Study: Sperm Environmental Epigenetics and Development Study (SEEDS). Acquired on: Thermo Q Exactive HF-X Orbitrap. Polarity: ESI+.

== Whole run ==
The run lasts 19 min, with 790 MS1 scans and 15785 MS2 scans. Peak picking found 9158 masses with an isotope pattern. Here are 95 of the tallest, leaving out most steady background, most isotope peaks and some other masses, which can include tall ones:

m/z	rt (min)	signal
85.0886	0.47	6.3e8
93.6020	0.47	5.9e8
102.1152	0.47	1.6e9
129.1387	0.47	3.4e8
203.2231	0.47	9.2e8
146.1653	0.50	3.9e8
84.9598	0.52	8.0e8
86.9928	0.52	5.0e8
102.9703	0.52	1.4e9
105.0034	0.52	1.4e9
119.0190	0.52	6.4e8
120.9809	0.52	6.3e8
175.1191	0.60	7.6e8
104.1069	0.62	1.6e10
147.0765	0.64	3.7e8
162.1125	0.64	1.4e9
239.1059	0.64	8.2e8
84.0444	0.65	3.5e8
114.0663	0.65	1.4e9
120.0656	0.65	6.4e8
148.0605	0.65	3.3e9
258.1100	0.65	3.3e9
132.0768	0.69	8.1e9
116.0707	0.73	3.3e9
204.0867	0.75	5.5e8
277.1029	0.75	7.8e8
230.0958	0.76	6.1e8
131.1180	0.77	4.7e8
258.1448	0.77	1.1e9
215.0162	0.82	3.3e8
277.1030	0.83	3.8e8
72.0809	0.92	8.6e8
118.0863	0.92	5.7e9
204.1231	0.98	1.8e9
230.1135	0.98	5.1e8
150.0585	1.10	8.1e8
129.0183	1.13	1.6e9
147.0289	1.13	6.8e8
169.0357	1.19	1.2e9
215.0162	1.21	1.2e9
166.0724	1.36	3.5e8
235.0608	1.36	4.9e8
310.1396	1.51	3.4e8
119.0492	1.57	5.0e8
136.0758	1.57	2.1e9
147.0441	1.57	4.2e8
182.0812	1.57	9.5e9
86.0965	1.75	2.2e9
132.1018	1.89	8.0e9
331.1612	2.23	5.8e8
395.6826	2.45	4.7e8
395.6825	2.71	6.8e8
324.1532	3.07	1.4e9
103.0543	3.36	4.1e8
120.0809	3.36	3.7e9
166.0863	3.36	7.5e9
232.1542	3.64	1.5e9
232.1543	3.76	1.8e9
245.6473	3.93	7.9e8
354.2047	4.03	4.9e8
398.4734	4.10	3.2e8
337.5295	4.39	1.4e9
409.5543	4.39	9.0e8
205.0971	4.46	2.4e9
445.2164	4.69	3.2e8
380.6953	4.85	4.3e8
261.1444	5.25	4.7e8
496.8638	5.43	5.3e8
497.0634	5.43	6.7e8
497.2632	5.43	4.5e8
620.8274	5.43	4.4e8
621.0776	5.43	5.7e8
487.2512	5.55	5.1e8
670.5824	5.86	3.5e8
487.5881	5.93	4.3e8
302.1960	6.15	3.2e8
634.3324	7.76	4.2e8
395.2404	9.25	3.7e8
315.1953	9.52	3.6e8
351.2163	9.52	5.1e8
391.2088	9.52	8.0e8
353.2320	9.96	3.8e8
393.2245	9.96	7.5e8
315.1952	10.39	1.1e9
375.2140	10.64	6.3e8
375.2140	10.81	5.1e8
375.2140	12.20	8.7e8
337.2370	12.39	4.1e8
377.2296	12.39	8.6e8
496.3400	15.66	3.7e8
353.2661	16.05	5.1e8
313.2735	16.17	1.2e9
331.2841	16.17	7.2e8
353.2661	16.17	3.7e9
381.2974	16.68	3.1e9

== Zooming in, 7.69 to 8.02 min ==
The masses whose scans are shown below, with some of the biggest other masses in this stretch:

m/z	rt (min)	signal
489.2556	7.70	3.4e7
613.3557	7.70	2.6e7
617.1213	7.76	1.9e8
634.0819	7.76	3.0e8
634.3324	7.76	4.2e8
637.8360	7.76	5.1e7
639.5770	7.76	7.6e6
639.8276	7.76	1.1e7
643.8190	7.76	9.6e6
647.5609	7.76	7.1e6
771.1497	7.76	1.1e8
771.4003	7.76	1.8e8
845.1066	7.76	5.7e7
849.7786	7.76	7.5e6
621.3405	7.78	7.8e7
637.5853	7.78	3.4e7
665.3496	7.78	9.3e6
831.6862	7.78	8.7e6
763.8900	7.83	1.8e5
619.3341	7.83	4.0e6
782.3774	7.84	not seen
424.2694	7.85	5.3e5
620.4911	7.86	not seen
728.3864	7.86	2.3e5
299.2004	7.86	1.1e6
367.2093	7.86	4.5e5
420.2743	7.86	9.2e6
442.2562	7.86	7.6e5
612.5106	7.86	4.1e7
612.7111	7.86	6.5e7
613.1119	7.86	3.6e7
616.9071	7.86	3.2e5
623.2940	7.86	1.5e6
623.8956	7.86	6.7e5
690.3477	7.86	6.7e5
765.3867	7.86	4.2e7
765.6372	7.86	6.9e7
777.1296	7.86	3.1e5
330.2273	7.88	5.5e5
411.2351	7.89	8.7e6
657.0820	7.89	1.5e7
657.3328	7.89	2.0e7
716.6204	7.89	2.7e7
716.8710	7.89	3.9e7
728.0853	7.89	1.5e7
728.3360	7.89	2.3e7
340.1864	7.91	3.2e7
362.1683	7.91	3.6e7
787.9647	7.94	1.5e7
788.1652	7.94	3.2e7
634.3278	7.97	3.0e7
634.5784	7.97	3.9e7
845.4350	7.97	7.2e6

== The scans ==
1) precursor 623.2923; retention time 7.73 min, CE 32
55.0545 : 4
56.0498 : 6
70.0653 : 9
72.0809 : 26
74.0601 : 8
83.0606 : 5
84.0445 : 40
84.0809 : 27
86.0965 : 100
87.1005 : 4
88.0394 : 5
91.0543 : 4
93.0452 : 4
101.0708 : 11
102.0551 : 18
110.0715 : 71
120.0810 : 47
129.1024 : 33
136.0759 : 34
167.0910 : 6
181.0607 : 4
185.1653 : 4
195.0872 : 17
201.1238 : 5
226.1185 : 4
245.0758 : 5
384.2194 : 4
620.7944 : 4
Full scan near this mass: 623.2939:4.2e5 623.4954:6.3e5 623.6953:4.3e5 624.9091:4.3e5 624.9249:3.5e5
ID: Candidate ion formulas, none certain: C29H43N4O11+, score 0.08. Low-mass fragments fit 136.0759 C8H10NO+, 129.1024 C6H13N2O+, 120.0810 C8H10N+, 110.0715 C5H8N3+, 102.0551 C4H8NO2+, 101.0708 C4H9N2O+, 88.0394 C3H6NO2+, 86.0965 C5H12N+, 84.0809 C5H10N+, 84.0445 C4H6NO+, 74.0601 C3H8NO+, 72.0809 C4H10N+, 70.0653 C4H8N+, 56.0498 C3H6N+. The spectrum may be mixed.

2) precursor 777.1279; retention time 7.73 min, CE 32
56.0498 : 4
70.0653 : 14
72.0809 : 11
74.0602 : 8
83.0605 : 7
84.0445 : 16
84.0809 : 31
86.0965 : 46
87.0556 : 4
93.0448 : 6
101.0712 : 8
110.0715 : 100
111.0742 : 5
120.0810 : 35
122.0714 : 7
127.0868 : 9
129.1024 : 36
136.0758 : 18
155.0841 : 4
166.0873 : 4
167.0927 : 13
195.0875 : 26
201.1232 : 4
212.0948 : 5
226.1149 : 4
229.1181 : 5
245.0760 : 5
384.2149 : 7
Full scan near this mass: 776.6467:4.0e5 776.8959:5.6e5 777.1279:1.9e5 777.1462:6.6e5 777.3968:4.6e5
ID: Low-mass fragments fit 167.0927 C7H11N4O+, 136.0758 C8H10NO+, 129.1024 C6H13N2O+, 127.0868 C6H11N2O+, 122.0714 C6H8N3+, 120.0810 C8H10N+, 110.0715 C5H8N3+, 101.0712 C4H9N2O+, 93.0448 C5H5N2+, 86.0965 C5H12N+, 84.0809 C5H10N+, 84.0445 C4H6NO+, 83.0605 C4H7N2+, 74.0602 C3H8NO+, 72.0809 C4H10N+, 70.0653 C4H8N+. The spectrum may be mixed.

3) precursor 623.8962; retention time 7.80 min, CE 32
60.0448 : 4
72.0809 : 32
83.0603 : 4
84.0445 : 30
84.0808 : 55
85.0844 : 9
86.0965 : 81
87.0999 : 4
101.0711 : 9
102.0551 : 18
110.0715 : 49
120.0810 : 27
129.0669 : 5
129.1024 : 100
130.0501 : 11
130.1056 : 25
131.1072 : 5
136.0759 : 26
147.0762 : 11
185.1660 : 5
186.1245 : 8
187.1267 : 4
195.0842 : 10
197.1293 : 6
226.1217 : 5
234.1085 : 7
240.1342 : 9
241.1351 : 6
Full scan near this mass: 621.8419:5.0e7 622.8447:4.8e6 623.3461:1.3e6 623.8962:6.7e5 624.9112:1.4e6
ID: Low-mass fragments fit 147.0762 C5H11N2O3+, 136.0759 C8H10NO+, 130.0501 C5H8NO3+, 129.1024 C6H13N2O+, 120.0810 C8H10N+, 110.0715 C5H8N3+, 102.0551 C4H8NO2+, 101.0711 C4H9N2O+, 86.0965 C5H12N+, 84.0808 C5H10N+, 84.0445 C4H6NO+, 72.0809 C4H10N+. The spectrum may be mixed.

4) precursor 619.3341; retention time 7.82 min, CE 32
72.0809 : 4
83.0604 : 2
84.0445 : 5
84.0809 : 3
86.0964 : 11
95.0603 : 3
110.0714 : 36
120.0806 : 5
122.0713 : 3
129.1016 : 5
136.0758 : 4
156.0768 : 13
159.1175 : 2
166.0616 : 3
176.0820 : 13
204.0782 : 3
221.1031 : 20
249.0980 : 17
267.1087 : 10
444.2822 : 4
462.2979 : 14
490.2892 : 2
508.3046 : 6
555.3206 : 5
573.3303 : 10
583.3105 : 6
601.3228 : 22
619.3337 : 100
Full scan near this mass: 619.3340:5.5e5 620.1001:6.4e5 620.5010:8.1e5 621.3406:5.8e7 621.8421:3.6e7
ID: Candidate ion formulas, none certain: C31H47N4O9+, score 0.54. If right, neutral C31H46N4O9, [M+H]+. Assuming C31H47N4O9+: assigned product ions: 601.3228 C31H45N4O8+, 573.3303 C30H45N4O7+, 267.1087 C11H15N4O4+, 176.0820 C9H10N3O+, 166.0616 C7H8N3O2+, 159.1175 C12H15+, 156.0768 C6H10N3O2+, 136.0758 C8H10NO+, 129.1016 C6H13N2O+, 122.0713 C6H8N3+, 120.0806 C8H10N+, 110.0714 C5H8N3+, 95.0603 C5H7N2+, 86.0964 C5H12N+, 84.0809 C5H10N+, 84.0445 C4H6NO+, 83.0604 C4H7N2+, 72.0809 C4H10N+. Losses from the precursor: H2O to 601.3228, CH2O2 to 573.3303.

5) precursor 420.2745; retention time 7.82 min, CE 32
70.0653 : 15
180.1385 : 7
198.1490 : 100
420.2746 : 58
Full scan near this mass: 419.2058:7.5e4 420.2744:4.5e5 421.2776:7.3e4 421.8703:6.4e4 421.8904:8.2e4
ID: Best ion formula, uncertain: C24H38NO5+. Confidence 0.66.
Fragment ions:
  70.0653: C4H8N+
  180.1385: C11H18NO+
  198.1490: C11H20NO2+
  420.2746: C24H38NO5+ (precursor)

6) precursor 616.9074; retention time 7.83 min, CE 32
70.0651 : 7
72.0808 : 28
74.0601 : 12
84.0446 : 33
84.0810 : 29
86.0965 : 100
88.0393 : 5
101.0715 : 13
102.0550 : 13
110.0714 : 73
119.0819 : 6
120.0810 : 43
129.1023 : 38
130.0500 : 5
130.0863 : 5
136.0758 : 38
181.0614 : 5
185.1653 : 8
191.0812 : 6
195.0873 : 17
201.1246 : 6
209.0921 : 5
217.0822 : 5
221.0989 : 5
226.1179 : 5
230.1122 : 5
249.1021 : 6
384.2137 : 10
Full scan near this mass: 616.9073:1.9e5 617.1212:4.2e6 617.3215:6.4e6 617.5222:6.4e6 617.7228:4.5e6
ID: Low-mass fragments fit 136.0758 C8H10NO+, 130.0863 C6H12NO2+, 129.1023 C6H13N2O+, 120.0810 C8H10N+, 119.0819 C4H11N2O2+, 110.0714 C5H8N3+, 102.0550 C4H8NO2+, 101.0715 C4H9N2O+, 88.0393 C3H6NO2+, 86.0965 C5H12N+, 84.0810 C5H10N+, 84.0446 C4H6NO+, 74.0601 C3H8NO+, 72.0808 C4H10N+, 70.0651 C4H8N+. The spectrum may be mixed.

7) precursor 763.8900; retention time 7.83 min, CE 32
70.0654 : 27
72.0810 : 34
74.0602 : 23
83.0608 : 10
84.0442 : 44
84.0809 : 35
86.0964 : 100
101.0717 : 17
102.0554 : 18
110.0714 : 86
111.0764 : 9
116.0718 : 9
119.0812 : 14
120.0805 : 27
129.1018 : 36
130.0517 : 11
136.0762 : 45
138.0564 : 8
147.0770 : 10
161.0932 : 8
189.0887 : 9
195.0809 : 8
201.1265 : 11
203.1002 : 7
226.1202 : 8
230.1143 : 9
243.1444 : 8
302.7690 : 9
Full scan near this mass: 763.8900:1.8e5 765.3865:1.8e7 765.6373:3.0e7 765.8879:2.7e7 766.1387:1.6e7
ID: Low-mass fragments fit 147.0770 C5H11N2O3+, 136.0762 C8H10NO+, 120.0805 C8H10N+, 119.0812 C4H11N2O2+, 110.0714 C5H8N3+, 102.0554 C4H8NO2+, 86.0964 C5H12N+, 84.0809 C5H10N+, 84.0442 C4H6NO+, 83.0608 C4H7N2+, 74.0602 C3H8NO+, 72.0810 C4H10N+, 70.0654 C4H8N+. The spectrum may be mixed.

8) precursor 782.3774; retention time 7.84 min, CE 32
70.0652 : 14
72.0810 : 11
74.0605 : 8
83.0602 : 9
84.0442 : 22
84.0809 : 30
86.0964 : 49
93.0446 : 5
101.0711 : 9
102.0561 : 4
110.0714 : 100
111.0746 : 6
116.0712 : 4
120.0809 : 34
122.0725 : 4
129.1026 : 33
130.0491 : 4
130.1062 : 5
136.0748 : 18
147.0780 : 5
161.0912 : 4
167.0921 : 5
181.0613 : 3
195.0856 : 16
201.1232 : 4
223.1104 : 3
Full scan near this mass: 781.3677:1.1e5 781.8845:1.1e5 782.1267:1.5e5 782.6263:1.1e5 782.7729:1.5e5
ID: Low-mass fragments fit 129.1026 C6H13N2O+, 120.0809 C8H10N+, 110.0714 C5H8N3+, 101.0711 C4H9N2O+, 93.0446 C5H5N2+, 86.0964 C5H12N+, 84.0809 C5H10N+, 84.0442 C4H6NO+, 83.0602 C4H7N2+, 74.0605 C3H8NO+, 72.0810 C4H10N+, 70.0652 C4H8N+.

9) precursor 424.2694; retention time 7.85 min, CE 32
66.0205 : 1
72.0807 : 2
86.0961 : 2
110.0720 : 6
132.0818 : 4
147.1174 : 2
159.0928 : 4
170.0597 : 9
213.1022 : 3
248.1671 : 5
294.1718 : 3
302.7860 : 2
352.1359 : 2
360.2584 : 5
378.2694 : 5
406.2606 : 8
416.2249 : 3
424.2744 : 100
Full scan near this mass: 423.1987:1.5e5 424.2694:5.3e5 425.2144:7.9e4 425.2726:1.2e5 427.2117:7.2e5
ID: Low-mass fragments fit 147.1174 C11H15+, 86.0961 C5H12N+, 72.0807 C4H10N+.

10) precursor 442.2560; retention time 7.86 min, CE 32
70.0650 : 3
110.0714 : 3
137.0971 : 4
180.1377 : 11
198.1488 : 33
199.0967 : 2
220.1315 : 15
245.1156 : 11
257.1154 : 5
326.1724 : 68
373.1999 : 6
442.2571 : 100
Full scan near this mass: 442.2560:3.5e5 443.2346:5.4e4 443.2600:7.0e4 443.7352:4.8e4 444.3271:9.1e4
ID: Best ion formula, uncertain: C24H37NNaO5+. Another ion of the same compound would help confirm this. Confidence 0.71.
Fragment ions:
  137.0971: C9H13O+
  180.1377: C11H18NO+
  198.1488: C11H20NO2+
  220.1315: C11H19NNaO2+
  245.1156: C13H18NaO3+ loss of C11H19NO2
  257.1154: C14H18NaO3+ loss of C10H19NO2
  326.1724: C18H25NNaO3+ loss of C6H12O2
  442.2571: C24H37NNaO5+ (precursor)

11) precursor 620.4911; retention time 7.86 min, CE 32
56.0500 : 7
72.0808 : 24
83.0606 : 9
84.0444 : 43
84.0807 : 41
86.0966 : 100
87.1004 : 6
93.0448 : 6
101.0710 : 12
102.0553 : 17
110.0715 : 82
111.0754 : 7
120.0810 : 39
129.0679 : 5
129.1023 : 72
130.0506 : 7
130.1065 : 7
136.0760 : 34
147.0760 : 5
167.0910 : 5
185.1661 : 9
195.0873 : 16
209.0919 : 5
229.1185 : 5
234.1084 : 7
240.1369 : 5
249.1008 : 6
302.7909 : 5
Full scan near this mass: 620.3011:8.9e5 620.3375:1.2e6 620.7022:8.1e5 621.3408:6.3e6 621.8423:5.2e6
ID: Low-mass fragments fit 147.0760 C5H11N2O3+, 136.0760 C8H10NO+, 130.0506 C5H8NO3+, 129.1023 C6H13N2O+, 120.0810 C8H10N+, 110.0715 C5H8N3+, 102.0553 C4H8NO2+, 101.0710 C4H9N2O+, 93.0448 C5H5N2+, 86.0966 C5H12N+, 84.0807 C5H10N+, 84.0444 C4H6NO+, 83.0606 C4H7N2+, 72.0808 C4H10N+, 56.0500 C3H6N+.

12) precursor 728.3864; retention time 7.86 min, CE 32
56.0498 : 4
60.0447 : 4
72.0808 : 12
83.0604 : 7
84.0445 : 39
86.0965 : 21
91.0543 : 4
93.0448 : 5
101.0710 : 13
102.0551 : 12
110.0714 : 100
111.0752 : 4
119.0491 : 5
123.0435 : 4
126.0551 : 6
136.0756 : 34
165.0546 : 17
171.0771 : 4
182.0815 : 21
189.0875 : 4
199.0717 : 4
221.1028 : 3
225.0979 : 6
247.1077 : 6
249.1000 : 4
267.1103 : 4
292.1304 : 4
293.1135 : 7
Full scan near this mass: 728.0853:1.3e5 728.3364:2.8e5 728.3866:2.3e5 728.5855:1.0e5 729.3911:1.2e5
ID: Candidate ion formulas, none certain: C37H54N5O10+, score 0.16. Low-mass fragments fit 136.0756 C8H10NO+, 126.0551 C6H8NO2+, 110.0714 C5H8N3+, 102.0551 C4H8NO2+, 101.0710 C4H9N2O+, 86.0965 C5H12N+, 84.0445 C4H6NO+, 83.0604 C4H7N2+, 72.0808 C4H10N+. The spectrum may be mixed.

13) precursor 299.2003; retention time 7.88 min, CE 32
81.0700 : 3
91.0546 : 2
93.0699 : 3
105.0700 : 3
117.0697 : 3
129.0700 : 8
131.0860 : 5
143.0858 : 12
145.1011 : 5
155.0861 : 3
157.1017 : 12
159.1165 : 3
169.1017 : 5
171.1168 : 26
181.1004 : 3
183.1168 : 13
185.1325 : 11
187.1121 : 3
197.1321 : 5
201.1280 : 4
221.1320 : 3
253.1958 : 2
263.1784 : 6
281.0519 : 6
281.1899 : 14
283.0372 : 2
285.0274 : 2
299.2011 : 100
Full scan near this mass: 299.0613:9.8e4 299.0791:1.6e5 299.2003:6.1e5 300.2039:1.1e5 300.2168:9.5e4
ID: Composition C20H27O2+; not identified further. Confidence 1.00.
Fragment ions:
  81.0700: C6H9+
  91.0546: C7H7+
  93.0699: C7H9+
  105.0700: C8H9+ loss of C12H18O2
  117.0697: C9H9+ loss of C11H18O2
  129.0700: C10H9+ loss of C10H18O2
  131.0860: C10H11+ loss of C10H16O2
  143.0858: C11H11+ loss of C9H16O2
  145.1011: C11H13+ loss of C9H14O2
  155.0861: C12H11+ loss of C8H16O2
  157.1017: C12H13+ loss of C8H14O2
  159.1165: C12H15+ loss of C8H12O2
  169.1017: C13H13+ loss of C7H14O2
  171.1168: C13H15+ loss of C7H12O2
  181.1004: C14H13+ loss of C6H14O2
  183.1168: C14H15+ loss of C6H12O2
  185.1325: C14H17+ loss of C6H10O2
  187.1121: C13H15O+ loss of C7H12O
  197.1321: C15H17+ loss of C5H10O2
  201.1280: C14H17O+ loss of C6H10O
  221.1320: C17H17+
  253.1958: C19H25+ loss of CH2O2
  281.1899: C20H25O+ loss of H2O
  299.2011: C20H27O2+ (precursor)

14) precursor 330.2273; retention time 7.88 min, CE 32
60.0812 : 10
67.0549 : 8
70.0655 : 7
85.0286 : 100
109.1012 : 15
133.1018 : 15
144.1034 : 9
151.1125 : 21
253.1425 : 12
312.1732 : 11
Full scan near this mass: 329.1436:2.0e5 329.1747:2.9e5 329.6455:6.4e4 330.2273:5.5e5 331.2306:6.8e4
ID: acylcarnitine; CAR 10:1;O; C17H31NO5; [M+H]+.
Fragment ions:
  60.0812: C3H10N+
  67.0549: C5H7+
  70.0655: C4H8N+
  85.0286: C4H5O2+
  109.1012: C8H13+
  133.1018: C10H13+
  151.1125: C10H15O+ loss of C7H17NO4

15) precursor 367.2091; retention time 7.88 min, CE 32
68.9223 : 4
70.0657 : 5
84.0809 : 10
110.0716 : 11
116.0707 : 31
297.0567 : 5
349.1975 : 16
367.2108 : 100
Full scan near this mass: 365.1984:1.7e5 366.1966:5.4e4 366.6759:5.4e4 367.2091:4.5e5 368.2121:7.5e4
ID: C16H27N6O4+ fits the precursor's mass; [M+H]+ of C16H26N6O4. Structure not assigned.
Fragment ions:
  70.0657: C4H8N+
  84.0809: C5H10N+
  110.0716: C5H8N3+
  116.0707: C5H10NO2+
  349.1975: C16H25N6O3+ loss of H2O
  367.2108: C16H27N6O4+ (precursor)

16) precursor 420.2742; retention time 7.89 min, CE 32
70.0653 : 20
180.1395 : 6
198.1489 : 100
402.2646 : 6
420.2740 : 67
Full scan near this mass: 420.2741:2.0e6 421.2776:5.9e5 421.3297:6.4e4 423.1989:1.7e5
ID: Best ion formula, uncertain: C24H38NO5+. Confidence 0.66.
Fragment ions:
  70.0653: C4H8N+
  198.1489: C11H20NO2+
  402.2646: C24H36NO4+ loss of H2O
  420.2740: C24H38NO5+ (precursor)

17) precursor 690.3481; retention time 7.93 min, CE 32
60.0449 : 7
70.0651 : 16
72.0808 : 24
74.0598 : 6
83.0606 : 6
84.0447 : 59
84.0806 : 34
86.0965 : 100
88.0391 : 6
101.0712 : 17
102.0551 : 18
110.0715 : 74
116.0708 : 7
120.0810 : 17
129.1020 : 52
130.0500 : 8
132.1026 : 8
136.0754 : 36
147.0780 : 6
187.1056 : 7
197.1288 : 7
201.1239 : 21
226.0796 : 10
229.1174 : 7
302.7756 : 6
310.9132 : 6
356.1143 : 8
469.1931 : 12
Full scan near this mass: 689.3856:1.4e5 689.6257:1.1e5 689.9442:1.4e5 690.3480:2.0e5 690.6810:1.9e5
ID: Low-mass fragments fit 132.1026 C6H14NO2+, 130.0500 C5H8NO3+, 129.1020 C6H13N2O+, 120.0810 C8H10N+, 116.0708 C5H10NO2+, 110.0715 C5H8N3+, 102.0551 C4H8NO2+, 101.0712 C4H9N2O+, 88.0391 C3H6NO2+, 86.0965 C5H12N+, 84.0806 C5H10N+, 84.0447 C4H6NO+, 83.0606 C4H7N2+, 74.0598 C3H8NO+, 72.0808 C4H10N+, 70.0651 C4H8N+, 60.0449 C2H6NO+. The spectrum may be mixed.

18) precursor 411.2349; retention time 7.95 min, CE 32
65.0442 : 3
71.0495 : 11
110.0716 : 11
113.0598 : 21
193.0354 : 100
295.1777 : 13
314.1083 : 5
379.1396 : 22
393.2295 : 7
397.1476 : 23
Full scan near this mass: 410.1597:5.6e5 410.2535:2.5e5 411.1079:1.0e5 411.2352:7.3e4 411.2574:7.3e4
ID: Ion C20H36NaO7+, likely [M+Na]+ of C20H36O7; structure open. A better scan would help confirm this. Confidence 0.77. The spectrum may be mixed.
Fragment ions:
  71.0495: C4H7O+
  113.0598: C6H9O2+
  193.0354: C6H9O7+

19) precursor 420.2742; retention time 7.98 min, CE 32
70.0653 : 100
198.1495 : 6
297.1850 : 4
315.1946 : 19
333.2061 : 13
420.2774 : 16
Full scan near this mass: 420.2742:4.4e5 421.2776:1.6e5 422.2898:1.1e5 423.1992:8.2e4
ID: Best ion formula, uncertain: C24H38NO5+. Confidence 0.83.
Fragment ions:
  70.0653: C4H8N+
  198.1495: C11H20NO2+
  315.1946: C20H27O3+ loss of C4H11NO2
  333.2061: C20H29O4+ loss of C4H9NO
  420.2774: C24H38NO5+ (precursor)

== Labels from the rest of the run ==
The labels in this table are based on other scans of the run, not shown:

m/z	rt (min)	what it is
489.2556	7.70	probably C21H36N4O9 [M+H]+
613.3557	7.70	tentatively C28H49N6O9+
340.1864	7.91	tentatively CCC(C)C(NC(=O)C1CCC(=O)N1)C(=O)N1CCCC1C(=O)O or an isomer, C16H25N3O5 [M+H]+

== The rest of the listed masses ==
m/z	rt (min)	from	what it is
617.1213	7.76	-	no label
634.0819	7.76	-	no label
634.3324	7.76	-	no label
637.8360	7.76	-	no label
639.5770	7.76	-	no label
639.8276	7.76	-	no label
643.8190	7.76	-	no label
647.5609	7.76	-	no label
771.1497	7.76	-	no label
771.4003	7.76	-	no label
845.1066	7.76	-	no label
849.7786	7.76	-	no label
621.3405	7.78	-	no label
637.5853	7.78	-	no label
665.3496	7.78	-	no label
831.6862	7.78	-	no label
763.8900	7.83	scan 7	no label
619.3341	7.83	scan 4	no label
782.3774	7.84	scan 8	no label
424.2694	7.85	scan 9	no label
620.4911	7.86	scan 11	no label
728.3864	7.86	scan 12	no label
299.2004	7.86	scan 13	C20H27O2+
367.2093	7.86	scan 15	probably C16H26N6O4 [M+H]+
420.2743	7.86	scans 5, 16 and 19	tentatively C24H38NO5+
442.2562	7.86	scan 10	tentatively C24H37NNaO5+
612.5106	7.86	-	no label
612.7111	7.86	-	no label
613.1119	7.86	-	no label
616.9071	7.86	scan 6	no label
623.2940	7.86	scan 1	no label
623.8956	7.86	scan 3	no label
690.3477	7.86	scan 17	no label
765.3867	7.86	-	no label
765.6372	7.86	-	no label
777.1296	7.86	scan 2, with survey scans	probably an isotope peak of 776.6290
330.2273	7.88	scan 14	CAR 10:1;O, C17H31NO5 [M+H]+
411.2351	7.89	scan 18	probably C20H36O7 [M+Na]+ (the spectrum may be mixed)
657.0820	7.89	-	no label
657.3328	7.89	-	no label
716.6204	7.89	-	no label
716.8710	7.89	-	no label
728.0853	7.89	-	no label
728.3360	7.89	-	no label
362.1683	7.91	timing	probably [M+Na]+ of the molecule that gives 340.1864 (tentatively CCC(C)C(NC(=O)C1CCC(=O)N1)C(=O)N1CCCC1C(=O)O or an isomer)
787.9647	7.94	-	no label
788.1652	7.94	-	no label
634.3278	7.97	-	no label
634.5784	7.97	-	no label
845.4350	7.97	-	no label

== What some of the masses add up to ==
- At 7.91 min, 2 masses probably come from one molecule, tentatively CCC(C)C(NC(=O)C1CCC(=O)N1)C(=O)N1CCCC1C(=O)O or an isomer (C16H25N3O5): 340.1864 [M+H]+ and 362.1683 [M+Na]+.